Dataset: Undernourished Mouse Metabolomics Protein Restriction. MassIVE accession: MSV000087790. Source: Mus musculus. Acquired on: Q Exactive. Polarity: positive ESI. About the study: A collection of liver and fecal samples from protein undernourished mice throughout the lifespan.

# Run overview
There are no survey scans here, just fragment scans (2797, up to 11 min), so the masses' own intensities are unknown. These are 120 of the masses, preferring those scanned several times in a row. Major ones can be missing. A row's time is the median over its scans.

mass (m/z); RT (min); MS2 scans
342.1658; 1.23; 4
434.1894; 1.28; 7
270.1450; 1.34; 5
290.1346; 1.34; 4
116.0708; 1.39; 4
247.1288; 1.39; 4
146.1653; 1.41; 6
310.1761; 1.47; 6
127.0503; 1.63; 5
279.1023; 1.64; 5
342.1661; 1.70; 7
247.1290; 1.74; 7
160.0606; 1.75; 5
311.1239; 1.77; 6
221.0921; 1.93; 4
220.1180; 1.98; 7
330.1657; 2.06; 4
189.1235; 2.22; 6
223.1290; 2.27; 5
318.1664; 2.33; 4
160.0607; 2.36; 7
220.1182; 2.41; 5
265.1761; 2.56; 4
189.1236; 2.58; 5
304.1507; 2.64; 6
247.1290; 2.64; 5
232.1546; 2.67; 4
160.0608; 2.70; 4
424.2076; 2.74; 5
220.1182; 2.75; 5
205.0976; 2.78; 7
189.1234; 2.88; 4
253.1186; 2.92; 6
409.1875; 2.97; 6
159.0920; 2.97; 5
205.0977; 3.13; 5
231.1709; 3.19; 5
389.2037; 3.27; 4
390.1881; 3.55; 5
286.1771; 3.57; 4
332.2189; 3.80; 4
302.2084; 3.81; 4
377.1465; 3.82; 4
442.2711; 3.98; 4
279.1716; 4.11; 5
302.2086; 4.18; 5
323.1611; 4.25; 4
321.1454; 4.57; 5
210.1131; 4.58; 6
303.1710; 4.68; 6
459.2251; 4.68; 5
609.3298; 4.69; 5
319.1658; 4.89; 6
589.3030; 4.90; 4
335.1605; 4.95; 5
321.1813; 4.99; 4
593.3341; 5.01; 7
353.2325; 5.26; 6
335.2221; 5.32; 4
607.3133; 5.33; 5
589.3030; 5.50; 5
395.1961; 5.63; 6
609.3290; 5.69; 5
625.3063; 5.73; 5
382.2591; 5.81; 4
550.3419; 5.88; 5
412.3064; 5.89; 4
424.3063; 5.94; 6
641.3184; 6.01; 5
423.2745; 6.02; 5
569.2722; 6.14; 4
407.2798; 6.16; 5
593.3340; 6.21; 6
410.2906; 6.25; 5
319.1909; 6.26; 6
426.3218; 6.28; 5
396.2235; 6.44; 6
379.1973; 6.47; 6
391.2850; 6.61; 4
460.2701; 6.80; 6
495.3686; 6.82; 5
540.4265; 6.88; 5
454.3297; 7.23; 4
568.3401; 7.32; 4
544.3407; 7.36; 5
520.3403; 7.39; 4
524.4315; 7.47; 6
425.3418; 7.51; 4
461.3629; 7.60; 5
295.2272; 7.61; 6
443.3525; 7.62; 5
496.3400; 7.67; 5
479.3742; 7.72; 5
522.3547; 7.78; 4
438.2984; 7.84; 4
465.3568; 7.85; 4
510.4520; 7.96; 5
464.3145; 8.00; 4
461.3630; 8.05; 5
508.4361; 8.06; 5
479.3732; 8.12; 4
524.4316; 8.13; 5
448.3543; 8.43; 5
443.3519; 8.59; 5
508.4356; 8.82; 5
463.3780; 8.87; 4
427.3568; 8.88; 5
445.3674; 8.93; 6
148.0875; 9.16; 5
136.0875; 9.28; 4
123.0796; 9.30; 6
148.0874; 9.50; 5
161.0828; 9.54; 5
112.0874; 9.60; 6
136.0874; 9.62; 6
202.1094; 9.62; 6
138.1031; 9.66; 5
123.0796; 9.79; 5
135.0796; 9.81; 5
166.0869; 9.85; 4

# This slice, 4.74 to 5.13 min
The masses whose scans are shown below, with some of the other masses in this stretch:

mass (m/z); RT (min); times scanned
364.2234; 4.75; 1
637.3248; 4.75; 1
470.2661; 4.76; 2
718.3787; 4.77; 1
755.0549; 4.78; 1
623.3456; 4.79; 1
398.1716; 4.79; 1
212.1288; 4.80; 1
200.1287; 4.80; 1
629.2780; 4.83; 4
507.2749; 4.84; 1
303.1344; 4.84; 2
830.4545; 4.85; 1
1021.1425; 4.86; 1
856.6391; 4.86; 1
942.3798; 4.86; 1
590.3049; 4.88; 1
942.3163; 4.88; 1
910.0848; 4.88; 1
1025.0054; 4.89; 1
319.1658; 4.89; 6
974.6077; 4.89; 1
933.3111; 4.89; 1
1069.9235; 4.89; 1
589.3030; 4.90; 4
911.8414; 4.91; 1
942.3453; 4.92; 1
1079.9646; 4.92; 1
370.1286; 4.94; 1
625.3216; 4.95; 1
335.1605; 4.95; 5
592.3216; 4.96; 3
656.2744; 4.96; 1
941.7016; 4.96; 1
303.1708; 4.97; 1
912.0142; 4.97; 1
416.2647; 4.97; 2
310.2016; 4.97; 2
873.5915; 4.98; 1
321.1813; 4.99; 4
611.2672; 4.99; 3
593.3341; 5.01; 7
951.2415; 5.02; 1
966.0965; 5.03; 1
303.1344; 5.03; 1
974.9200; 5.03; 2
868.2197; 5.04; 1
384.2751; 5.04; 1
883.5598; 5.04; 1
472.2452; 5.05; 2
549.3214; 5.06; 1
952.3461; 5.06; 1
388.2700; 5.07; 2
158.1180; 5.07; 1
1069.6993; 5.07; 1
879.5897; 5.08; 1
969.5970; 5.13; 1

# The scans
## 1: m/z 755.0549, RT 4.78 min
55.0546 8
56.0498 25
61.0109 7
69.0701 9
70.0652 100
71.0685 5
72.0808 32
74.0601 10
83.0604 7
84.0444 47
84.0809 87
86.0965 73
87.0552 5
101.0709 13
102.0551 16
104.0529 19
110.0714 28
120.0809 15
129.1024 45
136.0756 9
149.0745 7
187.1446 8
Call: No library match. No formula scored well. Fragments with one fitting formula: 129.1024 C6H13N2O+, 120.0809 C8H10N+, 110.0714 C5H8N3+, 102.0551 C4H8NO2+, 101.0709 C4H9N2O+, 87.0552 C3H7N2O+, 86.0965 C5H12N+, 84.0809 C5H10N+, 84.0444 C4H6NO+, 83.0604 C4H7N2+, 74.0601 C3H8NO+, 72.0808 C4H10N+, 70.0652 C4H8N+, 69.0701 C5H9+, 56.0498 C3H6N+, 55.0546 C4H7+.

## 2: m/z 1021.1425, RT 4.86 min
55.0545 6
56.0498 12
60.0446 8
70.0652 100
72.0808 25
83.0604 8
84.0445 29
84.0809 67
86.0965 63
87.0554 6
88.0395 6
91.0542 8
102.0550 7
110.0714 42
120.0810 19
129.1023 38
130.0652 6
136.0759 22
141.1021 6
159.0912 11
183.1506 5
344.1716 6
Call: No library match. No formula scored well. Fragments with one fitting formula: 159.0912 C10H11N2+, 136.0759 C8H10NO+, 130.0652 C9H8N+, 129.1023 C6H13N2O+, 120.0810 C8H10N+, 110.0714 C5H8N3+, 102.0550 C4H8NO2+, 91.0542 C7H7+, 88.0395 C3H6NO2+, 87.0554 C3H7N2O+, 86.0965 C5H12N+, 84.0809 C5H10N+, 84.0445 C4H6NO+, 83.0604 C4H7N2+, 72.0808 C4H10N+, 70.0652 C4H8N+, 60.0446 C2H6NO+, 56.0498 C3H6N+, 55.0545 C4H7+.

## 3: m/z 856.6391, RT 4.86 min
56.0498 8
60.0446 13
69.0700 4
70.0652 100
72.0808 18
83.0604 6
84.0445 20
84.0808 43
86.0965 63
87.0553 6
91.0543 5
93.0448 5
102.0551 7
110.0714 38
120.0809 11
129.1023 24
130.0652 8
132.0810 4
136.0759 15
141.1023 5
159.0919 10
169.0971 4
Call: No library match. No formula scored well. Fragments with one fitting formula: 159.0919 C10H11N2+, 141.1023 C7H13N2O+, 136.0759 C8H10NO+, 130.0652 C9H8N+, 129.1023 C6H13N2O+, 120.0809 C8H10N+, 110.0714 C5H8N3+, 102.0551 C4H8NO2+, 91.0543 C7H7+, 87.0553 C3H7N2O+, 86.0965 C5H12N+, 84.0808 C5H10N+, 84.0445 C4H6NO+, 83.0604 C4H7N2+, 72.0808 C4H10N+, 70.0652 C4H8N+, 60.0446 C2H6NO+, 56.0498 C3H6N+.

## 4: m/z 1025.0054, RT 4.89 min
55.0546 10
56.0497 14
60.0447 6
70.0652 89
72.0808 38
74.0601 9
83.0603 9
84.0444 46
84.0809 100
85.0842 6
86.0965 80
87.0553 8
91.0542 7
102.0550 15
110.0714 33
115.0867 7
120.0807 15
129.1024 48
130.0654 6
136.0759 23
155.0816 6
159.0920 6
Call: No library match. No formula scored well. Fragments with one fitting formula: 159.0920 C10H11N2+, 155.0816 C7H11N2O2+, 136.0759 C8H10NO+, 130.0654 C9H8N+, 129.1024 C6H13N2O+, 120.0807 C8H10N+, 115.0867 C5H11N2O+, 102.0550 C4H8NO2+, 91.0542 C7H7+, 87.0553 C3H7N2O+, 86.0965 C5H12N+, 84.0809 C5H10N+, 84.0444 C4H6NO+, 83.0603 C4H7N2+, 74.0601 C3H8NO+, 72.0808 C4H10N+, 70.0652 C4H8N+, 60.0447 C2H6NO+, 56.0497 C3H6N+, 55.0546 C4H7+.

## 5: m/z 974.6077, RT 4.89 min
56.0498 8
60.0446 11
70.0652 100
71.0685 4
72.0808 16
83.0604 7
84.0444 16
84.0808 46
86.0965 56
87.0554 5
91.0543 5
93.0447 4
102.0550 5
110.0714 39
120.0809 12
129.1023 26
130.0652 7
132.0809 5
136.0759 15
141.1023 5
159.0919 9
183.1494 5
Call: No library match. No formula scored well. Fragments with one fitting formula: 159.0919 C10H11N2+, 136.0759 C8H10NO+, 130.0652 C9H8N+, 129.1023 C6H13N2O+, 120.0809 C8H10N+, 110.0714 C5H8N3+, 102.0550 C4H8NO2+, 91.0543 C7H7+, 87.0554 C3H7N2O+, 86.0965 C5H12N+, 84.0808 C5H10N+, 84.0444 C4H6NO+, 83.0604 C4H7N2+, 72.0808 C4H10N+, 70.0652 C4H8N+, 60.0446 C2H6NO+, 56.0498 C3H6N+.

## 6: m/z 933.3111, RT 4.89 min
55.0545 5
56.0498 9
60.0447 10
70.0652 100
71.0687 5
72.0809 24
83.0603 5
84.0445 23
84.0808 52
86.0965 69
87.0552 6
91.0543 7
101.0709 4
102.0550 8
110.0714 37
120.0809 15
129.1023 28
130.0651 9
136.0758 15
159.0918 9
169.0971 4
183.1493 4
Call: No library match. No formula scored well. Fragments with one fitting formula: 159.0918 C10H11N2+, 136.0758 C8H10NO+, 130.0651 C9H8N+, 129.1023 C6H13N2O+, 120.0809 C8H10N+, 102.0550 C4H8NO2+, 91.0543 C7H7+, 87.0552 C3H7N2O+, 86.0965 C5H12N+, 84.0808 C5H10N+, 84.0445 C4H6NO+, 72.0809 C4H10N+, 70.0652 C4H8N+, 60.0447 C2H6NO+, 56.0498 C3H6N+, 55.0545 C4H7+.

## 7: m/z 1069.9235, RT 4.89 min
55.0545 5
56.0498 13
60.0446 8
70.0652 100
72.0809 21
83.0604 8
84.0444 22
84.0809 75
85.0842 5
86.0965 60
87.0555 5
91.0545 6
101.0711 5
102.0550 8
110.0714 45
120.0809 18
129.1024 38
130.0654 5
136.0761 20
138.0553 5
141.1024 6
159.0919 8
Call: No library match. No formula scored well. Fragments with one fitting formula: 159.0919 C10H11N2+, 141.1024 C7H13N2O+, 136.0761 C8H10NO+, 130.0654 C9H8N+, 129.1024 C6H13N2O+, 120.0809 C8H10N+, 102.0550 C4H8NO2+, 101.0711 C4H9N2O+, 91.0545 C7H7+, 87.0555 C3H7N2O+, 86.0965 C5H12N+, 84.0809 C5H10N+, 84.0444 C4H6NO+, 83.0604 C4H7N2+, 72.0809 C4H10N+, 70.0652 C4H8N+, 60.0446 C2H6NO+, 56.0498 C3H6N+, 55.0545 C4H7+.

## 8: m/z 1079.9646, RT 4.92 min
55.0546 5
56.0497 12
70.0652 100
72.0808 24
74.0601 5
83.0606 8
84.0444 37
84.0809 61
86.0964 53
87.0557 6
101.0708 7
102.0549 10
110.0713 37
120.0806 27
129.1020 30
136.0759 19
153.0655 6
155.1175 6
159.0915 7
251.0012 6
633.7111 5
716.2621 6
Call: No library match. No formula scored well. Fragments with one fitting formula: 159.0915 C10H11N2+, 136.0759 C8H10NO+, 120.0806 C8H10N+, 110.0713 C5H8N3+, 102.0549 C4H8NO2+, 101.0708 C4H9N2O+, 87.0557 C3H7N2O+, 86.0964 C5H12N+, 84.0809 C5H10N+, 84.0444 C4H6NO+, 83.0606 C4H7N2+, 74.0601 C3H8NO+, 72.0808 C4H10N+, 70.0652 C4H8N+, 56.0497 C3H6N+, 55.0546 C4H7+.

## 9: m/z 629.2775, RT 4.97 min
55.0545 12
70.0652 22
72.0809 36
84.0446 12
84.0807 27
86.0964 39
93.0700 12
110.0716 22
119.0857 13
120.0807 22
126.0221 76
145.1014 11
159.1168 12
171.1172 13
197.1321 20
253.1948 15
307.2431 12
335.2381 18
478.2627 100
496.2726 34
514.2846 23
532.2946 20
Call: Ion C26H49N2O11S2+, likely [M+NH4]+ of C26H45NO11S2; structure open. (p = 0.90). Likely class: Steroids and steroid derivatives.
Peaks:
532.2946 C26H46NO8S+ (loss of H3NO3S)
514.2846 C23H48NO7S2+
478.2627 C22H40NO10+
253.1948 C19H25+
197.1321 C15H17+
171.1172 C13H15+
159.1168 C12H15+
145.1014 C11H13+
126.0221 C2H8NO3S+
120.0807 C8H10N+
119.0857 C9H11+
93.0700 C7H9+
86.0964 C5H12N+
84.0807 C5H10N+
84.0446 C4H6NO+
72.0809 C4H10N+
70.0652 C4H8N+
55.0545 C4H7+

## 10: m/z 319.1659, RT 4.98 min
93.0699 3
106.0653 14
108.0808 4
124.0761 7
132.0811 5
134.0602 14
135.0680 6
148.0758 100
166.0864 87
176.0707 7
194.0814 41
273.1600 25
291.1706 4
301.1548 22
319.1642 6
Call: Ion C17H23N2O4+, likely [M+H]+ of C17H22N2O4; structure open. (p = 0.86).
Peaks:
319.1642 precursor
301.1548 C17H21N2O3+ (loss of H2O)
291.1706 C16H23N2O3+ (loss of CO)
273.1600 C16H21N2O2+ (loss of CH2O2)
194.0814 C10H12NO3+
176.0707 C10H10NO2+
166.0864 C9H12NO2+
148.0758 C9H10NO+
134.0602 C8H8NO+
132.0811 C9H10N+
124.0761 C7H10NO+
106.0653 C7H8N+

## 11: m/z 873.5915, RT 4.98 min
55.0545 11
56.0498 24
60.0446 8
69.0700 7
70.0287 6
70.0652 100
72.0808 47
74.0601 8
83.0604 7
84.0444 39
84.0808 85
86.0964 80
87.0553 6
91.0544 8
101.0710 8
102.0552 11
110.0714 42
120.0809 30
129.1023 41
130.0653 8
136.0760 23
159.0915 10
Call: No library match. No formula scored well. Fragments with one fitting formula: 159.0915 C10H11N2+, 136.0760 C8H10NO+, 130.0653 C9H8N+, 129.1023 C6H13N2O+, 120.0809 C8H10N+, 110.0714 C5H8N3+, 102.0552 C4H8NO2+, 101.0710 C4H9N2O+, 91.0544 C7H7+, 87.0553 C3H7N2O+, 86.0964 C5H12N+, 84.0808 C5H10N+, 84.0444 C4H6NO+, 83.0604 C4H7N2+, 74.0601 C3H8NO+, 72.0808 C4H10N+, 70.0652 C4H8N+, 70.0287 C3H4NO+, 69.0700 C5H9+, 60.0446 C2H6NO+, 56.0498 C3H6N+, 55.0545 C4H7+.

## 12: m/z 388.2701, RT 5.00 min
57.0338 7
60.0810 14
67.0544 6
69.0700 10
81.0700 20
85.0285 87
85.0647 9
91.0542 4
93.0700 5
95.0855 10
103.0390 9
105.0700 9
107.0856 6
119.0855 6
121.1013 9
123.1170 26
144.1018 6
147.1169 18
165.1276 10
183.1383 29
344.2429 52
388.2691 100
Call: acylcarnitine; CAR 13:1;O2; C20H37NO6; [M+H]+. The places of the oxygens and of any double bond are not determined.
Peaks:
388.2691 precursor
344.2429 C18H34NO5+ (loss of C2H4O)
183.1383 C11H19O2+
165.1276 C11H17O+
147.1169 C11H15+
144.1018 C7H14NO2+
123.1170 C9H15+
121.1013 C9H13+
119.0855 C9H11+
107.0856 C8H11+
105.0700 C8H9+
103.0390 C4H7O3+
95.0855 C7H11+
93.0700 C7H9+
91.0542 C7H7+
85.0647 C5H9O+
85.0285 C4H5O2+
81.0700 C6H9+
69.0700 C5H9+
67.0544 C5H7+
60.0810 C3H10N+
57.0338 C3H5O+

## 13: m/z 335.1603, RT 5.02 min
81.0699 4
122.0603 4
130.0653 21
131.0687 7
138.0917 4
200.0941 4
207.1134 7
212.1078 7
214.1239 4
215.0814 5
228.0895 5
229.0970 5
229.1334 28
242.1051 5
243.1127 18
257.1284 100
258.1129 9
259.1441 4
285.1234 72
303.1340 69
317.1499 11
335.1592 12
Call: Ion C17H23N2O5+, likely [M+H]+ of C17H22N2O5; structure open. (p = 0.95).
Peaks:
335.1592 precursor
317.1499 C17H21N2O4+ (loss of H2O)
303.1340 C16H19N2O4+ (loss of CH4O)
285.1234 C16H17N2O3+
259.1441 C15H19N2O2+ (loss of C2H4O3)
258.1129 C15H16NO3+ (loss of C2H7NO2)
257.1284 C15H17N2O2+ (loss of C2H6O3)
243.1127 C14H15N2O2+ (loss of C3H8O3)
229.1334 C14H17N2O+
229.0970 C13H13N2O2+
215.0814 C12H11N2O2+
212.1078 C14H14NO+
207.1134 C11H15N2O2+
130.0653 C9H8N+
81.0699 C6H9+

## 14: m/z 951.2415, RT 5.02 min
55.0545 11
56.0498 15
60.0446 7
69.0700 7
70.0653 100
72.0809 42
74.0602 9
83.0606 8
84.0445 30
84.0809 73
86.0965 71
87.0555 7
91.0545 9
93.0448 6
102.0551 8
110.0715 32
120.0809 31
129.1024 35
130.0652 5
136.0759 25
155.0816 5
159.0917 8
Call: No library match. No formula scored well. Fragments with one fitting formula: 159.0917 C10H11N2+, 155.0816 C7H11N2O2+, 136.0759 C8H10NO+, 130.0652 C9H8N+, 129.1024 C6H13N2O+, 120.0809 C8H10N+, 102.0551 C4H8NO2+, 93.0448 C5H5N2+, 91.0545 C7H7+, 87.0555 C3H7N2O+, 86.0965 C5H12N+, 84.0809 C5H10N+, 84.0445 C4H6NO+, 83.0606 C4H7N2+, 74.0602 C3H8NO+, 72.0809 C4H10N+, 70.0653 C4H8N+, 69.0700 C5H9+, 60.0446 C2H6NO+, 56.0498 C3H6N+, 55.0545 C4H7+.

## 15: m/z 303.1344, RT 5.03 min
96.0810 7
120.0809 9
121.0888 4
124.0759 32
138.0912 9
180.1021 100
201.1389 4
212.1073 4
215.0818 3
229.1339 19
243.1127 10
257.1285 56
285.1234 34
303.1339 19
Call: Composition C16H19N2O4+; not identified further. (p = 0.99).
Peaks:
303.1339 precursor
285.1234 C16H17N2O3+ (loss of H2O)
257.1285 C15H17N2O2+ (loss of CH2O2)
243.1127 C14H15N2O2+ (loss of C2H4O2)
229.1339 C14H17N2O+ (loss of C2H2O3)
180.1021 C10H14NO2+
138.0912 C8H12NO+
124.0759 C7H10NO+
120.0809 C8H10N+
96.0810 C6H10N+

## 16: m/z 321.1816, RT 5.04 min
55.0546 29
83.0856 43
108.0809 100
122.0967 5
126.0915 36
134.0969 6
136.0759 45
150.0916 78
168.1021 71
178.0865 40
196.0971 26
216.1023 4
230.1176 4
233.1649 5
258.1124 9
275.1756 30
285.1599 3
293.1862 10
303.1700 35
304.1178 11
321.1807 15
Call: Ion C17H25N2O4+, likely [M+H]+ of C17H24N2O4; structure open. (p = 0.90).
Peaks:
321.1807 precursor
303.1700 C17H23N2O3+ (loss of H2O)
293.1862 C16H25N2O3+ (loss of CO)
275.1756 C16H23N2O2+ (loss of CH2O2)
258.1124 C15H16NO3+
233.1649 C14H21N2O+ (loss of C3H4O3)
196.0971 C10H14NO3+
178.0865 C10H12NO2+
168.1021 C9H14NO2+
150.0916 C9H12NO+
136.0759 C8H10NO+
134.0969 C9H12N+
126.0915 C7H12NO+
122.0967 C8H12N+
108.0809 C7H10N+
83.0856 C6H11+
55.0546 C4H7+

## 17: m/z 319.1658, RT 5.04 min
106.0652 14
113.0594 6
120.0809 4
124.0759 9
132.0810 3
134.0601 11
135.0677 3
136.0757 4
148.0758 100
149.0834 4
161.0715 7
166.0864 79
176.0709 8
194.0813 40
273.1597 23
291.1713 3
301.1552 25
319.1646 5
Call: Ion C17H23N2O4+, likely [M+H]+ of C17H22N2O4; structure open. (p = 0.85).
Peaks:
319.1646 precursor
301.1552 C17H21N2O3+ (loss of H2O)
273.1597 C16H21N2O2+ (loss of CH2O2)
194.0813 C10H12NO3+
176.0709 C10H10NO2+
166.0864 C9H12NO2+
161.0715 C9H9N2O+
148.0758 C9H10NO+
134.0601 C8H8NO+
124.0759 C7H10NO+
113.0594 C6H9O2+
106.0652 C7H8N+

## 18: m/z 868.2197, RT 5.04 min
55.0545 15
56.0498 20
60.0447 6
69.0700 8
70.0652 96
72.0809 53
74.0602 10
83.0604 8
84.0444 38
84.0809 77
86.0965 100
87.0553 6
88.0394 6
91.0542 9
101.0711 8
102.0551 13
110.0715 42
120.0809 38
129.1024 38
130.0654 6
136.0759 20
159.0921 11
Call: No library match. No formula scored well. Fragments with one fitting formula: 159.0921 C10H11N2+, 136.0759 C8H10NO+, 130.0654 C9H8N+, 129.1024 C6H13N2O+, 120.0809 C8H10N+, 102.0551 C4H8NO2+, 101.0711 C4H9N2O+, 91.0542 C7H7+, 88.0394 C3H6NO2+, 87.0553 C3H7N2O+, 86.0965 C5H12N+, 84.0809 C5H10N+, 84.0444 C4H6NO+, 83.0604 C4H7N2+, 74.0602 C3H8NO+, 72.0809 C4H10N+, 70.0652 C4H8N+, 69.0700 C5H9+, 60.0447 C2H6NO+, 56.0498 C3H6N+, 55.0545 C4H7+.

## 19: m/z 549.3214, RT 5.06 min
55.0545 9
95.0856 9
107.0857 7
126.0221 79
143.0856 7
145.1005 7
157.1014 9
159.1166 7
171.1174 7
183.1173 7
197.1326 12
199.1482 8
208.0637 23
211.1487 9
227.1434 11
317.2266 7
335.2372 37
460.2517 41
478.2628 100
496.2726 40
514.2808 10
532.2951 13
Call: Level 3: related to the [M+NH4]+ ion of a known compound, CC(CCC(=O)O)C1CCC2C3C(O)CC4CC(NCCS(=O)(=O)O)CCC4(C)C3CC(O)C12C, with +O (+15.9949 Da). (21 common, 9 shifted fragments) Ion C26H49N2O8S+, neutral C26H45NO8S. The formula is firmer than the structure.
Peaks:
532.2951 C26H46NO8S+ (loss of NH3)
496.2726 C26H42NO6S+ (loss of 2 H2O + NH3)
478.2628 C26H40NO5S+
460.2517 C26H38NO4S+
227.1434 C16H19O+
211.1487 C16H19+
199.1482 C15H19+
183.1173 C14H15+
171.1174 C13H15+
159.1166 C12H15+
157.1014 C12H13+
145.1005 C11H13+
143.0856 C11H11+
126.0221 C2H8NO3S+
107.0857 C8H11+
95.0856 C7H11+

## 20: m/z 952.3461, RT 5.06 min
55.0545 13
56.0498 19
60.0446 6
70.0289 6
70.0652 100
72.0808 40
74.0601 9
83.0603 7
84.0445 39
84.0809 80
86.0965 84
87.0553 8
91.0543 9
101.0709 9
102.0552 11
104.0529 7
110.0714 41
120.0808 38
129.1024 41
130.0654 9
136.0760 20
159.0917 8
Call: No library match. No formula scored well. Fragments with one fitting formula: 159.0917 C10H11N2+, 136.0760 C8H10NO+, 130.0654 C9H8N+, 129.1024 C6H13N2O+, 120.0808 C8H10N+, 110.0714 C5H8N3+, 102.0552 C4H8NO2+, 101.0709 C4H9N2O+, 91.0543 C7H7+, 87.0553 C3H7N2O+, 86.0965 C5H12N+, 84.0809 C5H10N+, 84.0445 C4H6NO+, 83.0603 C4H7N2+, 74.0601 C3H8NO+, 72.0808 C4H10N+, 70.0652 C4H8N+, 70.0289 C3H4NO+, 60.0446 C2H6NO+, 56.0498 C3H6N+, 55.0545 C4H7+.

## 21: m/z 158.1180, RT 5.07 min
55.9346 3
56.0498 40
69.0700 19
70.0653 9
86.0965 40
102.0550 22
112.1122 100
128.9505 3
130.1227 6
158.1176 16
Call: Ion C8H16NO2+, likely [M+H]+ of C8H15NO2; structure open. (p = 0.86).
Ranked candidates for C8H15NO2 [M+H]+:
2-(ethenylamino)-4-methylpentanoic acid, C=CNC(CC(C)C)C(=O)O (0.13)
2-methyl-4-(2-methylpropyl)-1,3-oxazolidin-5-one, CC(C)CC1NC(C)OC1=O (0.04)
none of these (0.83)
Peaks:
158.1176 precursor
130.1227 C7H16NO+ (loss of CO)
112.1122 C7H14N+ (loss of CH2O2)
102.0550 C4H8NO2+ (loss of C4H8)
86.0965 C5H12N+ (loss of C3H4O2)
70.0653 C4H8N+ (loss of C4H8O2)
69.0700 C5H9+ (loss of C3H7NO2)
56.0498 C3H6N+

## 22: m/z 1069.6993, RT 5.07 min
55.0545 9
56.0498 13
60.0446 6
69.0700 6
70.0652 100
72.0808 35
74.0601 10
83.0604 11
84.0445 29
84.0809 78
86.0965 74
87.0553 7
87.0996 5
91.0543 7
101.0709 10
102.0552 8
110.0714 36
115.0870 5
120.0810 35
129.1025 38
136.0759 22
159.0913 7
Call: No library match. No formula scored well. Fragments with one fitting formula: 159.0913 C10H11N2+, 136.0759 C8H10NO+, 129.1025 C6H13N2O+, 120.0810 C8H10N+, 115.0870 C5H11N2O+, 102.0552 C4H8NO2+, 101.0709 C4H9N2O+, 91.0543 C7H7+, 87.0553 C3H7N2O+, 86.0965 C5H12N+, 84.0809 C5H10N+, 84.0445 C4H6NO+, 83.0604 C4H7N2+, 74.0601 C3H8NO+, 72.0808 C4H10N+, 70.0652 C4H8N+, 69.0700 C5H9+, 60.0446 C2H6NO+, 56.0498 C3H6N+, 55.0545 C4H7+.

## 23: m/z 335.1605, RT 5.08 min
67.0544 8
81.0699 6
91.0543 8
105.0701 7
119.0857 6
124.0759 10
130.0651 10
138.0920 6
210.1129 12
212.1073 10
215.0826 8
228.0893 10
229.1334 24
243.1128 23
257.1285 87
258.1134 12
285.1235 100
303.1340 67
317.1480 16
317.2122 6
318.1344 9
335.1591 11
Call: Ion C17H23N2O5+, likely [M+H]+ of C17H22N2O5; structure open. (p = 0.94).
Peaks:
335.1591 precursor
318.1344 C17H20NO5+ (loss of NH3)
303.1340 C16H19N2O4+ (loss of CH4O)
285.1235 C16H17N2O3+
258.1134 C15H16NO3+ (loss of C2H7NO2)
257.1285 C15H17N2O2+ (loss of C2H6O3)
243.1128 C14H15N2O2+ (loss of C3H8O3)
229.1334 C14H17N2O+
228.0893 C13H12N2O2+•
215.0826 C12H11N2O2+
212.1073 C14H14NO+
210.1129 C11H16NO3+
138.0920 C8H12NO+
130.0651 C9H8N+
124.0759 C7H10NO+
119.0857 C9H11+
105.0701 C8H9+
91.0543 C7H7+
81.0699 C6H9+
67.0544 C5H7+

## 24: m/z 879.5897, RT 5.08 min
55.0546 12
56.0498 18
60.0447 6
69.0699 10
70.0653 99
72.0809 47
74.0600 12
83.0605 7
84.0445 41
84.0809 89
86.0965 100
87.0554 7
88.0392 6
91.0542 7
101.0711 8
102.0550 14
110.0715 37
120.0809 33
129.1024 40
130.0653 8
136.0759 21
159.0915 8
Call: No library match. No formula scored well. Fragments with one fitting formula: 159.0915 C10H11N2+, 136.0759 C8H10NO+, 130.0653 C9H8N+, 129.1024 C6H13N2O+, 120.0809 C8H10N+, 102.0550 C4H8NO2+, 101.0711 C4H9N2O+, 91.0542 C7H7+, 88.0392 C3H6NO2+, 87.0554 C3H7N2O+, 86.0965 C5H12N+, 84.0809 C5H10N+, 84.0445 C4H6NO+, 83.0605 C4H7N2+, 74.0600 C3H8NO+, 72.0809 C4H10N+, 70.0653 C4H8N+, 69.0699 C5H9+, 60.0447 C2H6NO+, 56.0498 C3H6N+, 55.0546 C4H7+.

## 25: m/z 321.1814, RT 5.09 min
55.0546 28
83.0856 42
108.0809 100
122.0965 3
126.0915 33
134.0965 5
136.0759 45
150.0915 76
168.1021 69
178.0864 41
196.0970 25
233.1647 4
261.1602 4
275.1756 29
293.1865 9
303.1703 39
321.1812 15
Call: Ion C17H25N2O4+, likely [M+H]+ of C17H24N2O4; structure open. (p = 0.91).
Peaks:
321.1812 precursor
303.1703 C17H23N2O3+ (loss of H2O)
293.1865 C16H25N2O3+ (loss of CO)
275.1756 C16H23N2O2+ (loss of CH2O2)
233.1647 C14H21N2O+ (loss of C3H4O3)
196.0970 C10H14NO3+
178.0864 C10H12NO2+
168.1021 C9H14NO2+
150.0915 C9H12NO+
136.0759 C8H10NO+
134.0965 C9H12N+
126.0915 C7H12NO+
108.0809 C7H10N+
83.0856 C6H11+
55.0546 C4H7+

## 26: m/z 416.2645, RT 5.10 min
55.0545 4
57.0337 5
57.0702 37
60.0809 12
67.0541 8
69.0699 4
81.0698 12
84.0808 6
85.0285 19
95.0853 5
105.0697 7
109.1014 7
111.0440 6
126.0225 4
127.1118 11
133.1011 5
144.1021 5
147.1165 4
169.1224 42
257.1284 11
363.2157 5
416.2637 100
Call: Composition C21H38NO7+; not identified further. This ion alone may not settle the call. (p = 0.94).
Peaks:
416.2637 precursor
363.2157 C21H31O5+ (loss of 2 H2O + NH3)
169.1224 C10H17O2+
147.1165 C11H15+
144.1021 C7H14NO2+
133.1011 C10H13+
127.1118 C8H15O+
111.0440 C6H7O2+
109.1014 C8H13+
105.0697 C8H9+
95.0853 C7H11+
85.0285 C4H5O2+
84.0808 C5H10N+
81.0698 C6H9+
69.0699 C5H9+
67.0541 C5H7+
60.0809 C3H10N+
57.0702 C4H9+
57.0337 C3H5O+
55.0545 C4H7+

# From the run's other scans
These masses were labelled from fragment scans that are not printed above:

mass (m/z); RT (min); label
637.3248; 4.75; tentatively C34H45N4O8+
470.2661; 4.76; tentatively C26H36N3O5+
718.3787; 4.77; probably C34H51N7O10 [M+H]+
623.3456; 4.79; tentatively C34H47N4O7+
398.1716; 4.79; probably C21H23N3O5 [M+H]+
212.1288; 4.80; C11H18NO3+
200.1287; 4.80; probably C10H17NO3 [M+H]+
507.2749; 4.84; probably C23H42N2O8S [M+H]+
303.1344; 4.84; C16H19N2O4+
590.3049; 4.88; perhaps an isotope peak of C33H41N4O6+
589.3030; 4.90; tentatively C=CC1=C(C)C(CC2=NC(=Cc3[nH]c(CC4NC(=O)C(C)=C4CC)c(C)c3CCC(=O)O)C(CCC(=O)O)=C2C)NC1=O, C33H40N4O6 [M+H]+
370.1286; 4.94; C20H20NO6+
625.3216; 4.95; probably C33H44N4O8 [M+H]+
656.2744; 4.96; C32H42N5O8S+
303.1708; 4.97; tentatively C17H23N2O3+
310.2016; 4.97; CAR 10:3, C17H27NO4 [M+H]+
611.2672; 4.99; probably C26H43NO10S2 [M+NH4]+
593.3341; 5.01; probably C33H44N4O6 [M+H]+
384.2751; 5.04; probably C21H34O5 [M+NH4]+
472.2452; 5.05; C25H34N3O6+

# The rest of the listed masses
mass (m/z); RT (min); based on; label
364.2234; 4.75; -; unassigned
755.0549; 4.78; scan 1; unassigned
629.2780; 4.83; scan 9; probably C26H45NO11S2 [M+NH4]+
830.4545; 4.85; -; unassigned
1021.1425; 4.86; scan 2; unassigned
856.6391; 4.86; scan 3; unassigned
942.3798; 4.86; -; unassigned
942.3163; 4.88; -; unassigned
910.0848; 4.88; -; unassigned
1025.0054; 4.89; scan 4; unassigned
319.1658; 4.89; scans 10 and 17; probably C17H22N2O4 [M+H]+
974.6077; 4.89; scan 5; unassigned
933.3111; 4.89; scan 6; unassigned
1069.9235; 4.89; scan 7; unassigned
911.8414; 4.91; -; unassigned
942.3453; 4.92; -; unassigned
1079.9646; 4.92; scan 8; unassigned
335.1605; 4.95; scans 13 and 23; probably C17H22N2O5 [M+H]+
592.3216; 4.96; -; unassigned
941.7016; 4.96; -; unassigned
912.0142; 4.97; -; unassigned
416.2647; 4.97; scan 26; probably C21H38NO7+
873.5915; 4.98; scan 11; unassigned
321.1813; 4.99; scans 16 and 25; probably C17H24N2O4 [M+H]+
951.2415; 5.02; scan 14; unassigned
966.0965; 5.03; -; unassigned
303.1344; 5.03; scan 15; C16H19N2O4+
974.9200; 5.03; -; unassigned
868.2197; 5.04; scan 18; unassigned
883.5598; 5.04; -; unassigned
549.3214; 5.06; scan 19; probably C26H45NO8S [M+NH4]+
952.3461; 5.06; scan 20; unassigned
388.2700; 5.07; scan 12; CAR 13:1;O2, C20H37NO6 [M+H]+
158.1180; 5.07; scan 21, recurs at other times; probably C8H15NO2 [M+H]+ (perhaps background, or a peak's tail)
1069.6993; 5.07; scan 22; unassigned
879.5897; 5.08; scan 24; unassigned
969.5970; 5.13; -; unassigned